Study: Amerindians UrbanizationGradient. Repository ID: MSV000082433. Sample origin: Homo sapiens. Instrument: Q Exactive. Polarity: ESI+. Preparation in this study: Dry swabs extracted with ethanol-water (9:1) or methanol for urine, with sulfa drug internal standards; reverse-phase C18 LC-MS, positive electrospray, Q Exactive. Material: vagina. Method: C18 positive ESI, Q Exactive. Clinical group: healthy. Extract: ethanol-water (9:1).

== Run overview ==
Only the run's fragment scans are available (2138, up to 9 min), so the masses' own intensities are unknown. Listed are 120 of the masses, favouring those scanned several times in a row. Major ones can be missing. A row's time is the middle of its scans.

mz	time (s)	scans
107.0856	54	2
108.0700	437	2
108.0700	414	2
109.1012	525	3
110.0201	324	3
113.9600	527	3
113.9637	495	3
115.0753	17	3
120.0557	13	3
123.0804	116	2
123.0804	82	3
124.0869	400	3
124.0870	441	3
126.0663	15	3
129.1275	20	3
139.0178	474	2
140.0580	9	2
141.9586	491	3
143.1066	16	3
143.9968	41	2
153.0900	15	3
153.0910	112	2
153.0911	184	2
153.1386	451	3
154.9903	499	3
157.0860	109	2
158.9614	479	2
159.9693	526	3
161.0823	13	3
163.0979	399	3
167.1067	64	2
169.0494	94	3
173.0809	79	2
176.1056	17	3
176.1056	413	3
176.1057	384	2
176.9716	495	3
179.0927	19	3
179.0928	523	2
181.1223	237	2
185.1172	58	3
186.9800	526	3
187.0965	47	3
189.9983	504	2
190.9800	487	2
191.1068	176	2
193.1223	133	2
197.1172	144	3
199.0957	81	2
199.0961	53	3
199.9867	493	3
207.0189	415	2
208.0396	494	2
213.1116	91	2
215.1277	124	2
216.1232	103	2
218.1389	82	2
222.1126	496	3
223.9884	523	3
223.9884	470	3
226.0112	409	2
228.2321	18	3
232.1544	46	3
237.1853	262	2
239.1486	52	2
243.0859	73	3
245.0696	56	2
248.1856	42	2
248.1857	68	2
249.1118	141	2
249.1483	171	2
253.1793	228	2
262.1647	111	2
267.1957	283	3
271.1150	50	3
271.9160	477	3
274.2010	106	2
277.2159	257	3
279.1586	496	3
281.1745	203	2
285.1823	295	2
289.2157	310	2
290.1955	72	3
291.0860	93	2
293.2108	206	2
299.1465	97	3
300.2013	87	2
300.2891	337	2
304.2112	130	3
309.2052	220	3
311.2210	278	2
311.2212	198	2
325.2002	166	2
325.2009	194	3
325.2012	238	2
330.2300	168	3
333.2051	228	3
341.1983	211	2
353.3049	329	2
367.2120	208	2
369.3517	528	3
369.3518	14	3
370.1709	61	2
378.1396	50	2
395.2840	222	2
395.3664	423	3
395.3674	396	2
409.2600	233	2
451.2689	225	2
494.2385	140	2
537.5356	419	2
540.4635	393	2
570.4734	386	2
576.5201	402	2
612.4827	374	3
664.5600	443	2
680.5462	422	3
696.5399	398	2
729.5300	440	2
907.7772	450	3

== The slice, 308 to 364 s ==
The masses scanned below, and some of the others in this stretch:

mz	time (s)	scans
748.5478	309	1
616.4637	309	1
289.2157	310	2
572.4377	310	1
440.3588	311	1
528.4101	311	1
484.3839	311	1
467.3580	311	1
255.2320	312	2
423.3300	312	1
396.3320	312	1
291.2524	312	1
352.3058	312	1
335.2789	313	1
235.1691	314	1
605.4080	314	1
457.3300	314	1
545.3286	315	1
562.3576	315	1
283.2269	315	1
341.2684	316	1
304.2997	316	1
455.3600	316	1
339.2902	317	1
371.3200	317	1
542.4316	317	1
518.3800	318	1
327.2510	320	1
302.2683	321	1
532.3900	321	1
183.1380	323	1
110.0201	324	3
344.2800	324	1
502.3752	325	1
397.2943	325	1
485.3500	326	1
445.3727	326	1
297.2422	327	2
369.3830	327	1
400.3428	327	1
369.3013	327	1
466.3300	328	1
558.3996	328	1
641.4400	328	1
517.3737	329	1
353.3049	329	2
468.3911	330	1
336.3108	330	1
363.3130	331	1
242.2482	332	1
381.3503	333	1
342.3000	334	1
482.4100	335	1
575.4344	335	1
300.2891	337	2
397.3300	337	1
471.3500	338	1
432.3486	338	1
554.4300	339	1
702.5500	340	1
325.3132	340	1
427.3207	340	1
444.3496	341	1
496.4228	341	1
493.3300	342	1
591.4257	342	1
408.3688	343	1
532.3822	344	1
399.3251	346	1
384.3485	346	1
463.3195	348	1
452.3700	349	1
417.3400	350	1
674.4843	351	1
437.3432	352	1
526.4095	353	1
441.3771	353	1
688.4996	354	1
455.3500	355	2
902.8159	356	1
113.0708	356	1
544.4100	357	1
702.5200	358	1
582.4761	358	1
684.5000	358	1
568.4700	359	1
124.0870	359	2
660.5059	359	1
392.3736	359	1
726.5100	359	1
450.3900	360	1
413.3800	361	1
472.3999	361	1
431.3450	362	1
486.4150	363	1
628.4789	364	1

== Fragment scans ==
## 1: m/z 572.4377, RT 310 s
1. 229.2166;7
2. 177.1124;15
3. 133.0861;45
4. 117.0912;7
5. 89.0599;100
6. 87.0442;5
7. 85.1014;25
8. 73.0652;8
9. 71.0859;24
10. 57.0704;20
[M+NH4]+ of C28H58O10; a weak lead is CCCCCCCCCCOCCOCCOCCOCCOCCOCCOCCOCCOCCO or something close to it. Estimated probability 0.54.
Annotated peaks:
229.2166 C14H29O2+
177.1124 C8H17O4+
117.0912 C6H13O2+
89.0599 C4H9O2+
87.0442 C4H7O2+
85.1014 C6H13+
73.0652 C4H9O+
71.0859 C5H11+
57.0704 C4H9+

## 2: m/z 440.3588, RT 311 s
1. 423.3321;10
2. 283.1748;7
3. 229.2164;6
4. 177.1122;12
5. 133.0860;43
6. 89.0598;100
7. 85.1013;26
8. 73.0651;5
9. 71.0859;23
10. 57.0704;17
[M+NH4]+ of C22H46O7; a weak lead is CCCCCCCCCCOCCOCCOCCOCCOCCOCCO or something close to it. Estimated probability 0.64.
Annotated peaks:
423.3321 C22H47O7+ loss of NH3
283.1748 C12H27O7+
229.2164 C14H29O2+
177.1122 C8H17O4+
89.0598 C4H9O2+
85.1013 C6H13+
73.0651 C4H9O+
71.0859 C5H11+
57.0704 C4H9+

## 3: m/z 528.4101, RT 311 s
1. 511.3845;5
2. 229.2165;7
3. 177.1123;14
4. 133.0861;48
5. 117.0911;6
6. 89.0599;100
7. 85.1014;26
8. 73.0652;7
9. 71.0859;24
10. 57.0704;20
Likely CCCCCCCCCCOCCOCCOCCOCCOCCOCCOCCOCCO or a close isomer (C26H54O9, [M+NH4]+). Estimated probability 0.71.
Annotated peaks:
511.3845 C26H55O9+ loss of NH3
229.2165 C14H29O2+
177.1123 C8H17O4+
117.0911 C6H13O2+
89.0599 C4H9O2+
85.1014 C6H13+
73.0652 C4H9O+
71.0859 C5H11+
57.0704 C4H9+

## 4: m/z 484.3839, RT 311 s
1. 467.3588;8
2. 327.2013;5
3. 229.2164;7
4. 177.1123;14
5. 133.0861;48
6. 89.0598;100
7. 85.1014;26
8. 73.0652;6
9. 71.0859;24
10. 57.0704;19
[M+NH4]+ of C24H50O8; a weak lead is CCCCCCCCCCOCCOCCOCCOCCOCCOCCOCCO or something close to it. Estimated probability 0.68. Class: Organooxygen compounds.
Annotated peaks:
467.3588 C24H51O8+ loss of NH3
327.2013 C14H31O8+
229.2164 C14H29O2+
177.1123 C8H17O4+
89.0598 C4H9O2+
85.1014 C6H13+
73.0652 C4H9O+
71.0859 C5H11+
57.0704 C4H9+

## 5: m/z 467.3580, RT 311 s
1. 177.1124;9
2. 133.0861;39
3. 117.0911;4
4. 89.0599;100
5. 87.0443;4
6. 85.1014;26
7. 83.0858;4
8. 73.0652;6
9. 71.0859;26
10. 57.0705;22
Appears at about the same time as scan 4, and the two masses fit one molecule, C24H50O8, as [M+NH4]+ there and [M+H]+ here. [M+H]+ of C24H50O8; a weak lead is CCCCCCCCCCOCCOCCOCCOCCOCCOCCOCCO or something close to it. Estimated probability 0.55.
Annotated peaks:
177.1124 C8H17O4+
89.0599 C4H9O2+
85.1014 C6H13+
73.0652 C4H9O+
71.0859 C5H11+
57.0705 C4H9+

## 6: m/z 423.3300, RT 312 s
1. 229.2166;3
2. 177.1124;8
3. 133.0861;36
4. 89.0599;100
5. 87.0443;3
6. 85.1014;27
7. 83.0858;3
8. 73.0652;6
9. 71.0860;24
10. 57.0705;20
[M+H]+ of C22H46O7; a weak lead is CCCCCCCCCCOCCOCCOCCOCCOCCOCCO or something close to it. Estimated probability 0.60.
Annotated peaks:
177.1124 C8H17O4+
89.0599 C4H9O2+
85.1014 C6H13+
73.0652 C4H9O+
71.0860 C5H11+
57.0705 C4H9+

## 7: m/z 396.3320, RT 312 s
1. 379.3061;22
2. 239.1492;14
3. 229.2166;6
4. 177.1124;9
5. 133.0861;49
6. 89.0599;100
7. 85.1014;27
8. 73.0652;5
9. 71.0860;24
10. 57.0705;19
[M+NH4]+ of C20H42O6; a weak lead is 2-[2-[2-[2-(2-decoxyethoxy)ethoxy]ethoxy]ethoxy]ethanol, CCCCCCCCCCOCCOCCOCCOCCOCCO or something close to it. Estimated probability 0.53. Class: Organooxygen compounds.
Annotated peaks:
379.3061 C20H43O6+ loss of NH3
239.1492 C10H23O6+
177.1124 C8H17O4+
89.0599 C4H9O2+
85.1014 C6H13+
73.0652 C4H9O+
71.0860 C5H11+
57.0705 C4H9+

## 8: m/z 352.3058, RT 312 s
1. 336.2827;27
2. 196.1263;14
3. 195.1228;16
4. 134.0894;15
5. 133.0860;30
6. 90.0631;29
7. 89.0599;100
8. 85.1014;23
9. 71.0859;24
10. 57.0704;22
[M+NH4]+ of C18H38O5; a weak lead is 2-[2-[2-(2-decoxyethoxy)ethoxy]ethoxy]ethanol, CCCCCCCCCCOCCOCCOCCOCCO or something close to it. Estimated probability 0.61.
Annotated peaks:
195.1228 C8H19O5+
85.1014 C6H13+
71.0859 C5H11+
57.0704 C4H9+

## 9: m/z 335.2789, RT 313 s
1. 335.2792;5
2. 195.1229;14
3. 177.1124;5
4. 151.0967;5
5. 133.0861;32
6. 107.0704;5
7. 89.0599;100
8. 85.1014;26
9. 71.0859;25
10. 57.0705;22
Appears at about the same time as scan 8, and together they fit one molecule, C18H38O5, as [M+NH4]+ there and [M+H]+ here. [M+H]+ of C18H38O5; a weak lead is 2-[2-[2-(2-decoxyethoxy)ethoxy]ethoxy]ethanol, CCCCCCCCCCOCCOCCOCCOCCO or something close to it. Estimated probability 0.70.
Annotated peaks:
335.2792 C18H39O5+ (precursor)
195.1229 C8H19O5+
151.0967 C6H15O4+
107.0704 C4H11O3+
85.1014 C6H13+
71.0859 C5H11+
57.0705 C4H9+

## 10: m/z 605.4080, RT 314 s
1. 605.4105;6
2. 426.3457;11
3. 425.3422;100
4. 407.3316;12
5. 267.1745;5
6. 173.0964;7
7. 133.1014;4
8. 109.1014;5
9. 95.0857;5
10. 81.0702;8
Ion formula probably C35H57O8+. Estimated probability 0.56.
Annotated peaks:
605.4105 C35H57O8+ (precursor)
425.3422 C29H45O2+
407.3316 C29H43O+
267.1745 C19H23O+
173.0964 C12H13O+
109.1014 C8H13+
95.0857 C7H11+
81.0702 C6H9+

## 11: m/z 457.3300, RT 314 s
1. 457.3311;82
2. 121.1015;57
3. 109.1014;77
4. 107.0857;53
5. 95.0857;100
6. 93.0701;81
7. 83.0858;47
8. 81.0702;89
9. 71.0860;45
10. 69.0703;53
Ion formula probably C29H45O4+. This scan alone may not settle the call. Estimated probability 0.84.
Annotated peaks:
457.3311 C29H45O4+ (precursor)
109.1014 C8H13+
107.0857 C8H11+
95.0857 C7H11+
93.0701 C7H9+
83.0858 C6H11+
81.0702 C6H9+
71.0860 C5H11+
69.0703 C5H9+
Candidates for C29H44O4 [M+H]+, with the chance of each:
CC(=CCCC(C)=CCCC1(C)CCc2c(C)c(O)c(C)c(C)c2O1)CCC=C(CO)CO 0.11
CC(=CCCC1(C)CCc2c(C)c(O)c(C)c(C)c2O1)CCC=C(C)CCCC(C)C(=O)O (in silico) 0.03
not listed 0.86

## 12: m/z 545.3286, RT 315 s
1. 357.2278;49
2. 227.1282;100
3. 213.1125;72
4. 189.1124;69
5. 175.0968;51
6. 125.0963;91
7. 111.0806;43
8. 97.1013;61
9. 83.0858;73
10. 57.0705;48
Ion formula probably C28H49O10+.
Annotated peaks:
357.2278 C19H33O6+
227.1282 C12H19O4+
213.1125 C11H17O4+
189.1124 C9H17O4+
175.0968 C8H15O4+
111.0806 C7H11O+
97.1013 C7H13+
83.0858 C6H11+
57.0705 C4H9+

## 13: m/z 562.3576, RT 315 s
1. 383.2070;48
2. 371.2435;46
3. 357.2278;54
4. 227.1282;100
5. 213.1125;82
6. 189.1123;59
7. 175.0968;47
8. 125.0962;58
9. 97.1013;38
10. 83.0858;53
Ion formula probably C28H52NO10+.
Annotated peaks:
371.2435 C20H35O6+
357.2278 C19H33O6+
227.1282 C12H19O4+
213.1125 C11H17O4+
189.1123 C9H17O4+
175.0968 C8H15O4+
97.1013 C7H13+
83.0858 C6H11+

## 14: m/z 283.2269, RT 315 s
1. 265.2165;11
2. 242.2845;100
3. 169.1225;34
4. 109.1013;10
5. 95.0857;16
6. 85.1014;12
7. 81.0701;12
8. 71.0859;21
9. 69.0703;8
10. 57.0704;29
Composition C17H31O3+; not identified further. This scan alone may not settle the call. Estimated probability 0.96.
Annotated peaks:
265.2165 C17H29O2+ loss of H2O
169.1225 C10H17O2+
109.1013 C8H13+
95.0857 C7H11+
85.1014 C6H13+
81.0701 C6H9+
71.0859 C5H11+
69.0703 C5H9+
57.0704 C4H9+

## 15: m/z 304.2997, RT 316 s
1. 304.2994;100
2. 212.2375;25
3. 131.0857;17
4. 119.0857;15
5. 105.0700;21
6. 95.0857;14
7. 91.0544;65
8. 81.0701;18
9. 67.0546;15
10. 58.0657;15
Likely Benzododecinium, CCCCCCCCCCCC[N+](C)(C)Cc1ccccc1 or a close isomer (C21H38N, [M]+). Estimated probability 0.78.
Annotated peaks:
304.2994 C21H38N+ (precursor)
212.2375 C14H30N+ loss of C7H8
131.0857 C10H11+
119.0857 C9H11+
105.0700 C8H9+
95.0857 C7H11+
91.0544 C7H7+
81.0701 C6H9+
67.0546 C5H7+
58.0657 C3H8N+

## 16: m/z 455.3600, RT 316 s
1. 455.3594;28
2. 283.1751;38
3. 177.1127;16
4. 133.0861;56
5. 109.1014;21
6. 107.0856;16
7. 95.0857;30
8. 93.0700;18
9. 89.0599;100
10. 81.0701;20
Ion formula probably C23H51O8+. This ion alone may not settle the call. Estimated probability 0.69.
Annotated peaks:
455.3594 C23H51O8+ (precursor)
283.1751 C12H27O7+
177.1127 C8H17O4+
109.1014 C8H13+
107.0856 C8H11+
95.0857 C7H11+
93.0700 C7H9+
89.0599 C4H9O2+
81.0701 C6H9+

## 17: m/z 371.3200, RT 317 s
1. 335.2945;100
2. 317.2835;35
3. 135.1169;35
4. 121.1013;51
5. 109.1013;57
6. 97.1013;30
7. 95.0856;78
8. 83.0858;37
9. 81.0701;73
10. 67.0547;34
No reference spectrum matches. No confident formula. Small ions: 135.1169 C10H15+, 109.1013 C8H13+, 97.1013 C7H13+, 95.0856 C7H11+, 83.0858 C6H11+, 81.0701 C6H9+, 67.0547 C5H7+.

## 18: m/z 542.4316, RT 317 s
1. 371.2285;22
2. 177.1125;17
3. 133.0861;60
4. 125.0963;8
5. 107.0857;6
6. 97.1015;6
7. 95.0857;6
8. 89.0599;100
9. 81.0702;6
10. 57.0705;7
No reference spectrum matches. No confident formula. Small ions: 107.0857 C8H11+, 97.1015 C7H13+, 95.0857 C7H11+, 89.0599 C4H9O2+, 81.0702 C6H9+, 57.0705 C4H9+.

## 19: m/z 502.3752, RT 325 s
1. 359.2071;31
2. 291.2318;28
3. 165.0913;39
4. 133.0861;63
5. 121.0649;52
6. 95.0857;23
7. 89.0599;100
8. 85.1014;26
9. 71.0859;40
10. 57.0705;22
[M+NH4]+ of C27H48O7; a weak lead is CCCCCCCCCc1ccc(OCCOCCOCCOCCOCCOCCO)cc1 or something close to it. Estimated probability 0.52.
Annotated peaks:
359.2071 C18H31O7+
165.0913 C10H13O2+
121.0649 C8H9O+
95.0857 C7H11+
85.1014 C6H13+
71.0859 C5H11+
57.0705 C4H9+
Candidates for C27H48O7 [M+NH4]+, with the chance of each:
CCCCCCCCCc1ccc(OCCOCCOCCOCCOCCOCCO)cc1 0.19
CCCCCCC(C)(C)c1ccc(OCCOCCOCCOCCOCCOCCO)cc1 0.06
CCCCCCCCCc1ccccc1OCCOCCOCCOCCOCCOCCO 0.03
not listed 0.72

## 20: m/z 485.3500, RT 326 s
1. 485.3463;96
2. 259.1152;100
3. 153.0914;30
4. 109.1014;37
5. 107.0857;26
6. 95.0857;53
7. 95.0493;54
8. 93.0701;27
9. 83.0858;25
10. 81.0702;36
Elutes with scan 19, and together they fit one molecule, C27H48O7, as [M+NH4]+ there and [M+H]+ here. The ion is then C27H49O7+.
Annotated peaks:
485.3463 C27H49O7+ (precursor)
153.0914 C9H13O2+
109.1014 C8H13+
107.0857 C8H11+
95.0857 C7H11+
95.0493 C6H7O+
93.0701 C7H9+
83.0858 C6H11+
81.0702 C6H9+

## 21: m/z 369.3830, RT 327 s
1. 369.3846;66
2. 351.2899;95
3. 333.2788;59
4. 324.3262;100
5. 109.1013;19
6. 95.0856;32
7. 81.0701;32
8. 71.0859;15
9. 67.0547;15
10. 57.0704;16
Ion C23H49N2O+, likely [M+H]+ of C23H48N2O; structure open. Estimated probability 0.89.
Annotated peaks:
369.3846 C23H49N2O+ (precursor)
324.3262 C21H42NO+ loss of C2H7N
109.1013 C8H13+
95.0856 C7H11+
81.0701 C6H9+
71.0859 C5H11+
67.0547 C5H7+
57.0704 C4H9+
Candidates for C23H48N2O [M+H]+, with the chance of each:
Stearamidopropyl dimethylamine, CCCCCCCCCCCCCCCCCC(=O)NCCCN(C)C 0.47
N-[3-(dimethylamino)propyl]-16-methylheptadecanamide, CC(C)CCCCCCCCCCCCCCC(=O)NCCCN(C)C 0.25
not listed 0.28

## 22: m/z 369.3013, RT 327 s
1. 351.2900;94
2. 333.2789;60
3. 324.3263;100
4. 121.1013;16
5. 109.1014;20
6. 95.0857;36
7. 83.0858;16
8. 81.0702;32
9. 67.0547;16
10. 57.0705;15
Composition C22H41O4+; not identified further. Estimated probability 0.99.
Annotated peaks:
351.2900 C22H39O3+ loss of H2O
333.2789 C22H37O2+ loss of 2 H2O
109.1014 C8H13+
95.0857 C7H11+
83.0858 C6H11+
81.0702 C6H9+
67.0547 C5H7+
57.0705 C4H9+

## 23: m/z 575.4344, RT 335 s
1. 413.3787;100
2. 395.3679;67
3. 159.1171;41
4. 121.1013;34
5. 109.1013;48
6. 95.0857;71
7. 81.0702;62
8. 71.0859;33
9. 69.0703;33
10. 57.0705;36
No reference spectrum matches. Tentative formulas, best first: C32H63O6S+, score 0.16. Small ions: 159.1171 C12H15+, 109.1013 C8H13+, 95.0857 C7H11+, 81.0702 C6H9+, 71.0859 C5H11+, 69.0703 C5H9+, 57.0705 C4H9+.

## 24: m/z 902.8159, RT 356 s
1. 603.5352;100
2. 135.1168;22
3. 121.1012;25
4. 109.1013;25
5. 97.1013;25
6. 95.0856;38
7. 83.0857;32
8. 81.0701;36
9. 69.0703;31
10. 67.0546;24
Level 3: TG 54:3 | C57H104O6 | [M+NH4]+. Sum composition; the individual chains are not resolved.
Annotated peaks:
603.5352 C39H71O4+
135.1168 C10H15+
109.1013 C8H13+
97.1013 C7H13+
95.0856 C7H11+
83.0857 C6H11+
81.0701 C6H9+
69.0703 C5H9+
67.0546 C5H7+

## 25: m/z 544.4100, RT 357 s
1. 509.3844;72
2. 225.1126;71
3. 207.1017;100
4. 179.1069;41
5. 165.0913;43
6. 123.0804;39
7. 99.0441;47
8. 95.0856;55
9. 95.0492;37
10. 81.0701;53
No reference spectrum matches. No confident formula. Small ions: 95.0856 C7H11+, 81.0701 C6H9+.

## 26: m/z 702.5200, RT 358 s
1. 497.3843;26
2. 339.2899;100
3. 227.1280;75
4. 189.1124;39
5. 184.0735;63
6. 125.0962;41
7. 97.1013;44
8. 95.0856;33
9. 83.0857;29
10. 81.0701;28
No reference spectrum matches. No confident formula. Small ions: 97.1013 C7H13+, 95.0856 C7H11+, 83.0857 C6H11+, 81.0701 C6H9+.

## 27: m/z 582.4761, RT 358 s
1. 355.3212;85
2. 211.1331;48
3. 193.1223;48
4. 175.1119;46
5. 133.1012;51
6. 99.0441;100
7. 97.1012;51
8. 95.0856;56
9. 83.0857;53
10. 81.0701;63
Ion C34H64NO6+, likely [M+NH4]+ of C34H60O6; structure open. This scan alone may not settle the call. Estimated probability 0.75.
Annotated peaks:
355.3212 C22H43O3+
211.1331 C12H19O3+
193.1223 C12H17O2+
175.1119 C12H15O+
99.0441 C5H7O2+
97.1012 C7H13+
95.0856 C7H11+
83.0857 C6H11+
81.0701 C6H9+

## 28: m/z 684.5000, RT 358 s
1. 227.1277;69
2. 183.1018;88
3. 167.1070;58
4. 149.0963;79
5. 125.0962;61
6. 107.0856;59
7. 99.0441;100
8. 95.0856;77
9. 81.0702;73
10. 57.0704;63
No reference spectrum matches. Tentative formulas, best first: C45H66NO4+, score 0.22. Small ions: 107.0856 C8H11+, 95.0856 C7H11+, 81.0702 C6H9+, 57.0704 C4H9+.

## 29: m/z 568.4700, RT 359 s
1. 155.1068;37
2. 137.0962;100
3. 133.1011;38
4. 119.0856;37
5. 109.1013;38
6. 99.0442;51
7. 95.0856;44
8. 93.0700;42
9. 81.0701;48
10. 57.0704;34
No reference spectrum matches. Tentative formulas, best first: C37H62NO3+, score 0.34. Small ions: 119.0856 C9H11+, 109.1013 C8H13+, 95.0856 C7H11+, 93.0700 C7H9+, 81.0701 C6H9+, 57.0704 C4H9+.

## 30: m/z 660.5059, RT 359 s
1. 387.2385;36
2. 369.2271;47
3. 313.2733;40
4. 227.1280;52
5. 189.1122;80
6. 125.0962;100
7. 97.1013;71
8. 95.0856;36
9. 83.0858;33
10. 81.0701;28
Ion formula probably C36H70NO9+.
Annotated peaks:
387.2385 C20H35O7+
313.2733 C19H37O3+
227.1280 C12H19O4+
189.1122 C9H17O4+
97.1013 C7H13+
95.0856 C7H11+
83.0858 C6H11+
81.0701 C6H9+

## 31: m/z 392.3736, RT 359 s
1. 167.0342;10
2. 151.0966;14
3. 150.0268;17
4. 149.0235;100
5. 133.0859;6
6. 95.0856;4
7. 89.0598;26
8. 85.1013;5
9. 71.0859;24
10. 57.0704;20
Composition C22H50NO4+; not identified further.

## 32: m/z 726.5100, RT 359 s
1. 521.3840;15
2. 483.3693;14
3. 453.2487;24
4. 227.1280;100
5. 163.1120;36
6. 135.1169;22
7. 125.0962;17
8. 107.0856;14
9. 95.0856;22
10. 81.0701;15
Ion C40H72NO10+, likely [M+NH4]+ of C40H68O10; structure open. Estimated probability 0.80.
Annotated peaks:
521.3840 C31H53O6+
483.3693 C28H51O6+
453.2487 C24H37O8+
227.1280 C12H19O4+
163.1120 C11H15O+
135.1169 C10H15+
107.0856 C8H11+
95.0856 C7H11+
81.0701 C6H9+

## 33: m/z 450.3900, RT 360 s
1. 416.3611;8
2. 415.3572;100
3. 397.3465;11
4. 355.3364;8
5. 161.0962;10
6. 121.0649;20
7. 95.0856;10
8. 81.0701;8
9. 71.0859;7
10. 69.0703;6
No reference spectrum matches. No confident formula. Small ions: 95.0856 C7H11+, 81.0701 C6H9+, 71.0859 C5H11+, 69.0703 C5H9+.

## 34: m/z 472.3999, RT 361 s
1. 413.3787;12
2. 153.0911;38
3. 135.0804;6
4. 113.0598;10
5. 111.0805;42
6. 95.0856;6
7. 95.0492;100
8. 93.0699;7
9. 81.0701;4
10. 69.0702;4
Ion C27H54NO5+, likely [M+NH4]+ of C27H50O5; structure open. This scan alone may not settle the call. Estimated probability 0.70.
Annotated peaks:
153.0911 C9H13O2+
135.0804 C9H11O+
113.0598 C6H9O2+
111.0805 C7H11O+
95.0856 C7H11+
95.0492 C6H7O+
93.0699 C7H9+
81.0701 C6H9+

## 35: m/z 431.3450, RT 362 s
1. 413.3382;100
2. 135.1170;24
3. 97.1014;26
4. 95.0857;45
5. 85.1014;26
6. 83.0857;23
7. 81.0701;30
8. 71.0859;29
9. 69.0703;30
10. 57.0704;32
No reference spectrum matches. No confident formula. Small ions: 135.1170 C10H15+, 97.1014 C7H13+, 95.0857 C7H11+, 85.1014 C6H13+, 83.0857 C6H11+, 81.0701 C6H9+, 71.0859 C5H11+, 69.0703 C5H9+, 57.0704 C4H9+.

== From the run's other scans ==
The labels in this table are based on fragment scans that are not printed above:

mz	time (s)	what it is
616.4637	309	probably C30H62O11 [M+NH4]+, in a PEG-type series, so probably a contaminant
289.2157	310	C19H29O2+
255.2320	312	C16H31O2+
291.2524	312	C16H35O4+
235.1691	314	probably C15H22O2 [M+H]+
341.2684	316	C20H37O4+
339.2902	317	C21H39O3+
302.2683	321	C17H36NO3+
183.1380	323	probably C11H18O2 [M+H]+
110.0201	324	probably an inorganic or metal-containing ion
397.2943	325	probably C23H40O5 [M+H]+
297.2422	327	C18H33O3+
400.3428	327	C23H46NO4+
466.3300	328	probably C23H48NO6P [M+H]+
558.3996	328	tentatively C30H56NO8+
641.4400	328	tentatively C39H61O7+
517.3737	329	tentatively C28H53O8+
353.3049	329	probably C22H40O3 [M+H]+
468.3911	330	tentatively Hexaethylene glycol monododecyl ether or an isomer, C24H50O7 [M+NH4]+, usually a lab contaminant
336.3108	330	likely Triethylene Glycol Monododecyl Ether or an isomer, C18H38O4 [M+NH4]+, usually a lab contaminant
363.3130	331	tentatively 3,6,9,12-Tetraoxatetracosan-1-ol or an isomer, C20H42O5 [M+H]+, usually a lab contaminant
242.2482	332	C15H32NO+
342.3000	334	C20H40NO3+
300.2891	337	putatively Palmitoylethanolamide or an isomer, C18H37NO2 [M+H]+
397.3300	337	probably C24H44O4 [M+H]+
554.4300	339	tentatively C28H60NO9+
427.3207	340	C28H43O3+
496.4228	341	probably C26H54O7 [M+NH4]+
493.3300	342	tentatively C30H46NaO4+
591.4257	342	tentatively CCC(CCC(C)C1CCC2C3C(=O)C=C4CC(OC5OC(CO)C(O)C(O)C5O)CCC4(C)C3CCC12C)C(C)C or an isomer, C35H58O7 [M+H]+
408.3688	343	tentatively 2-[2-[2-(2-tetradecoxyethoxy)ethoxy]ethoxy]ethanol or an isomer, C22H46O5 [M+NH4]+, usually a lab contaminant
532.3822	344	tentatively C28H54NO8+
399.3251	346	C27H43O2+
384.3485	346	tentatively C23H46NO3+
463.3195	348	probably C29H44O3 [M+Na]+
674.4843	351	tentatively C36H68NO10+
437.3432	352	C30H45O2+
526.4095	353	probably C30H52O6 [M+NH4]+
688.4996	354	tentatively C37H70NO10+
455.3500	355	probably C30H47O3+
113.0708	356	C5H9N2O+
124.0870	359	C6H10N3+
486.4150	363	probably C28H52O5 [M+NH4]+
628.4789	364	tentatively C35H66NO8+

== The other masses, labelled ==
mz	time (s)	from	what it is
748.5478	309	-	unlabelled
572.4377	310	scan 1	tentatively CCCCCCCCCCOCCOCCOCCOCCOCCOCCOCCOCCOCCO or an isomer, C28H58O10 [M+NH4]+, usually a lab contaminant
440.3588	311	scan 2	tentatively CCCCCCCCCCOCCOCCOCCOCCOCCOCCO or an isomer, C22H46O7 [M+NH4]+, usually a lab contaminant
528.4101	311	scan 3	likely CCCCCCCCCCOCCOCCOCCOCCOCCOCCOCCOCCO or an isomer, C26H54O9 [M+NH4]+, usually a lab contaminant
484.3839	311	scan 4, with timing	probably [M+NH4]+ of the molecule that gives 467.3580 (tentatively CCCCCCCCCCOCCOCCOCCOCCOCCOCCOCCO or an isomer), usually a lab contaminant
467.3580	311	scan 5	tentatively CCCCCCCCCCOCCOCCOCCOCCOCCOCCOCCO or an isomer, C24H50O8 [M+H]+, usually a lab contaminant
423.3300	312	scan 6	tentatively CCCCCCCCCCOCCOCCOCCOCCOCCOCCO or an isomer, C22H46O7 [M+H]+, usually a lab contaminant
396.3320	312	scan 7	tentatively 2-[2-[2-[2-(2-decoxyethoxy)ethoxy]ethoxy]ethoxy]ethanol or an isomer, C20H42O6 [M+NH4]+, usually a lab contaminant
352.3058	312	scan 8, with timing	probably [M+NH4]+ of the molecule that gives 335.2789 (C18H38O5), usually a lab contaminant
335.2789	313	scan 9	tentatively 2-[2-[2-(2-decoxyethoxy)ethoxy]ethoxy]ethanol or an isomer, C18H38O5 [M+H]+, usually a lab contaminant
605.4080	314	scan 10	tentatively C35H57O8+
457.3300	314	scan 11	tentatively C29H45O4+
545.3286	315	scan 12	tentatively C28H49O10+
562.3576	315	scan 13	tentatively C28H52NO10+
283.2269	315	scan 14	probably C17H31O3+
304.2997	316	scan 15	likely Benzododecinium or an isomer, C21H38N [M]+, usually a lab contaminant
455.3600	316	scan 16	tentatively C23H51O8+
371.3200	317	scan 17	unlabelled
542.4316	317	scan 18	unlabelled
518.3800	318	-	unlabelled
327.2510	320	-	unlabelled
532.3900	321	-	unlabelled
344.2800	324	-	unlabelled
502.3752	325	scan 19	tentatively CCCCCCCCCc1ccc(OCCOCCOCCOCCOCCOCCO)cc1 or an isomer, C27H48O7 [M+NH4]+, usually a lab contaminant
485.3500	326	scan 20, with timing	probably [M+H]+ of the molecule that gives 502.3752 (tentatively CCCCCCCCCc1ccc(OCCOCCOCCOCCOCCOCCO)cc1 or an isomer), usually a lab contaminant
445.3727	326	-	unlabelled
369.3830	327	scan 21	probably C23H48N2O [M+H]+
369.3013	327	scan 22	C22H41O4+
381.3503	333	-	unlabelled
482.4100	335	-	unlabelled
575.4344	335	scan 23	unlabelled
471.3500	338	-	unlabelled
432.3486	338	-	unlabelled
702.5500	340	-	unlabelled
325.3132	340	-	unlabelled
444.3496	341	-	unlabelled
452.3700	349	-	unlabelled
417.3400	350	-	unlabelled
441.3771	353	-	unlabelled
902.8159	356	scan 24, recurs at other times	TG 54:3, C57H104O6 [M+NH4]+ (perhaps background, or a peak's tail)
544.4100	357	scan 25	unlabelled
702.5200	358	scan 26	unlabelled
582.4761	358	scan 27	probably C34H60O6 [M+NH4]+
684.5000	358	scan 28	unlabelled
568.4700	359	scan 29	unlabelled
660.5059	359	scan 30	tentatively C36H70NO9+
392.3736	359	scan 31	probably C22H50NO4+
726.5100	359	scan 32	probably C40H68O10 [M+NH4]+
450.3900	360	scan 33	unlabelled
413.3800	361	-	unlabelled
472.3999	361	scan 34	probably C27H50O5 [M+NH4]+
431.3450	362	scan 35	unlabelled

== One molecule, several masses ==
- At 311 s, 2 masses probably come from one molecule, tentatively CCCCCCCCCCOCCOCCOCCOCCOCCOCCOCCO or an isomer (C24H50O8), usually a lab contaminant: 467.3580 [M+H]+ and 484.3839 [M+NH4]+.
- At 313 s, 2 masses probably come from one molecule, tentatively 2-[2-[2-(2-decoxyethoxy)ethoxy]ethoxy]ethanol or an isomer (C18H38O5), usually a lab contaminant: 335.2789 [M+H]+ and 352.3058 [M+NH4]+.
- At 325 s, 2 masses probably come from one molecule, tentatively CCCCCCCCCc1ccc(OCCOCCOCCOCCOCCOCCO)cc1 or an isomer (C27H48O7), usually a lab contaminant: 502.3752 [M+NH4]+ and 485.3500 [M+H]+.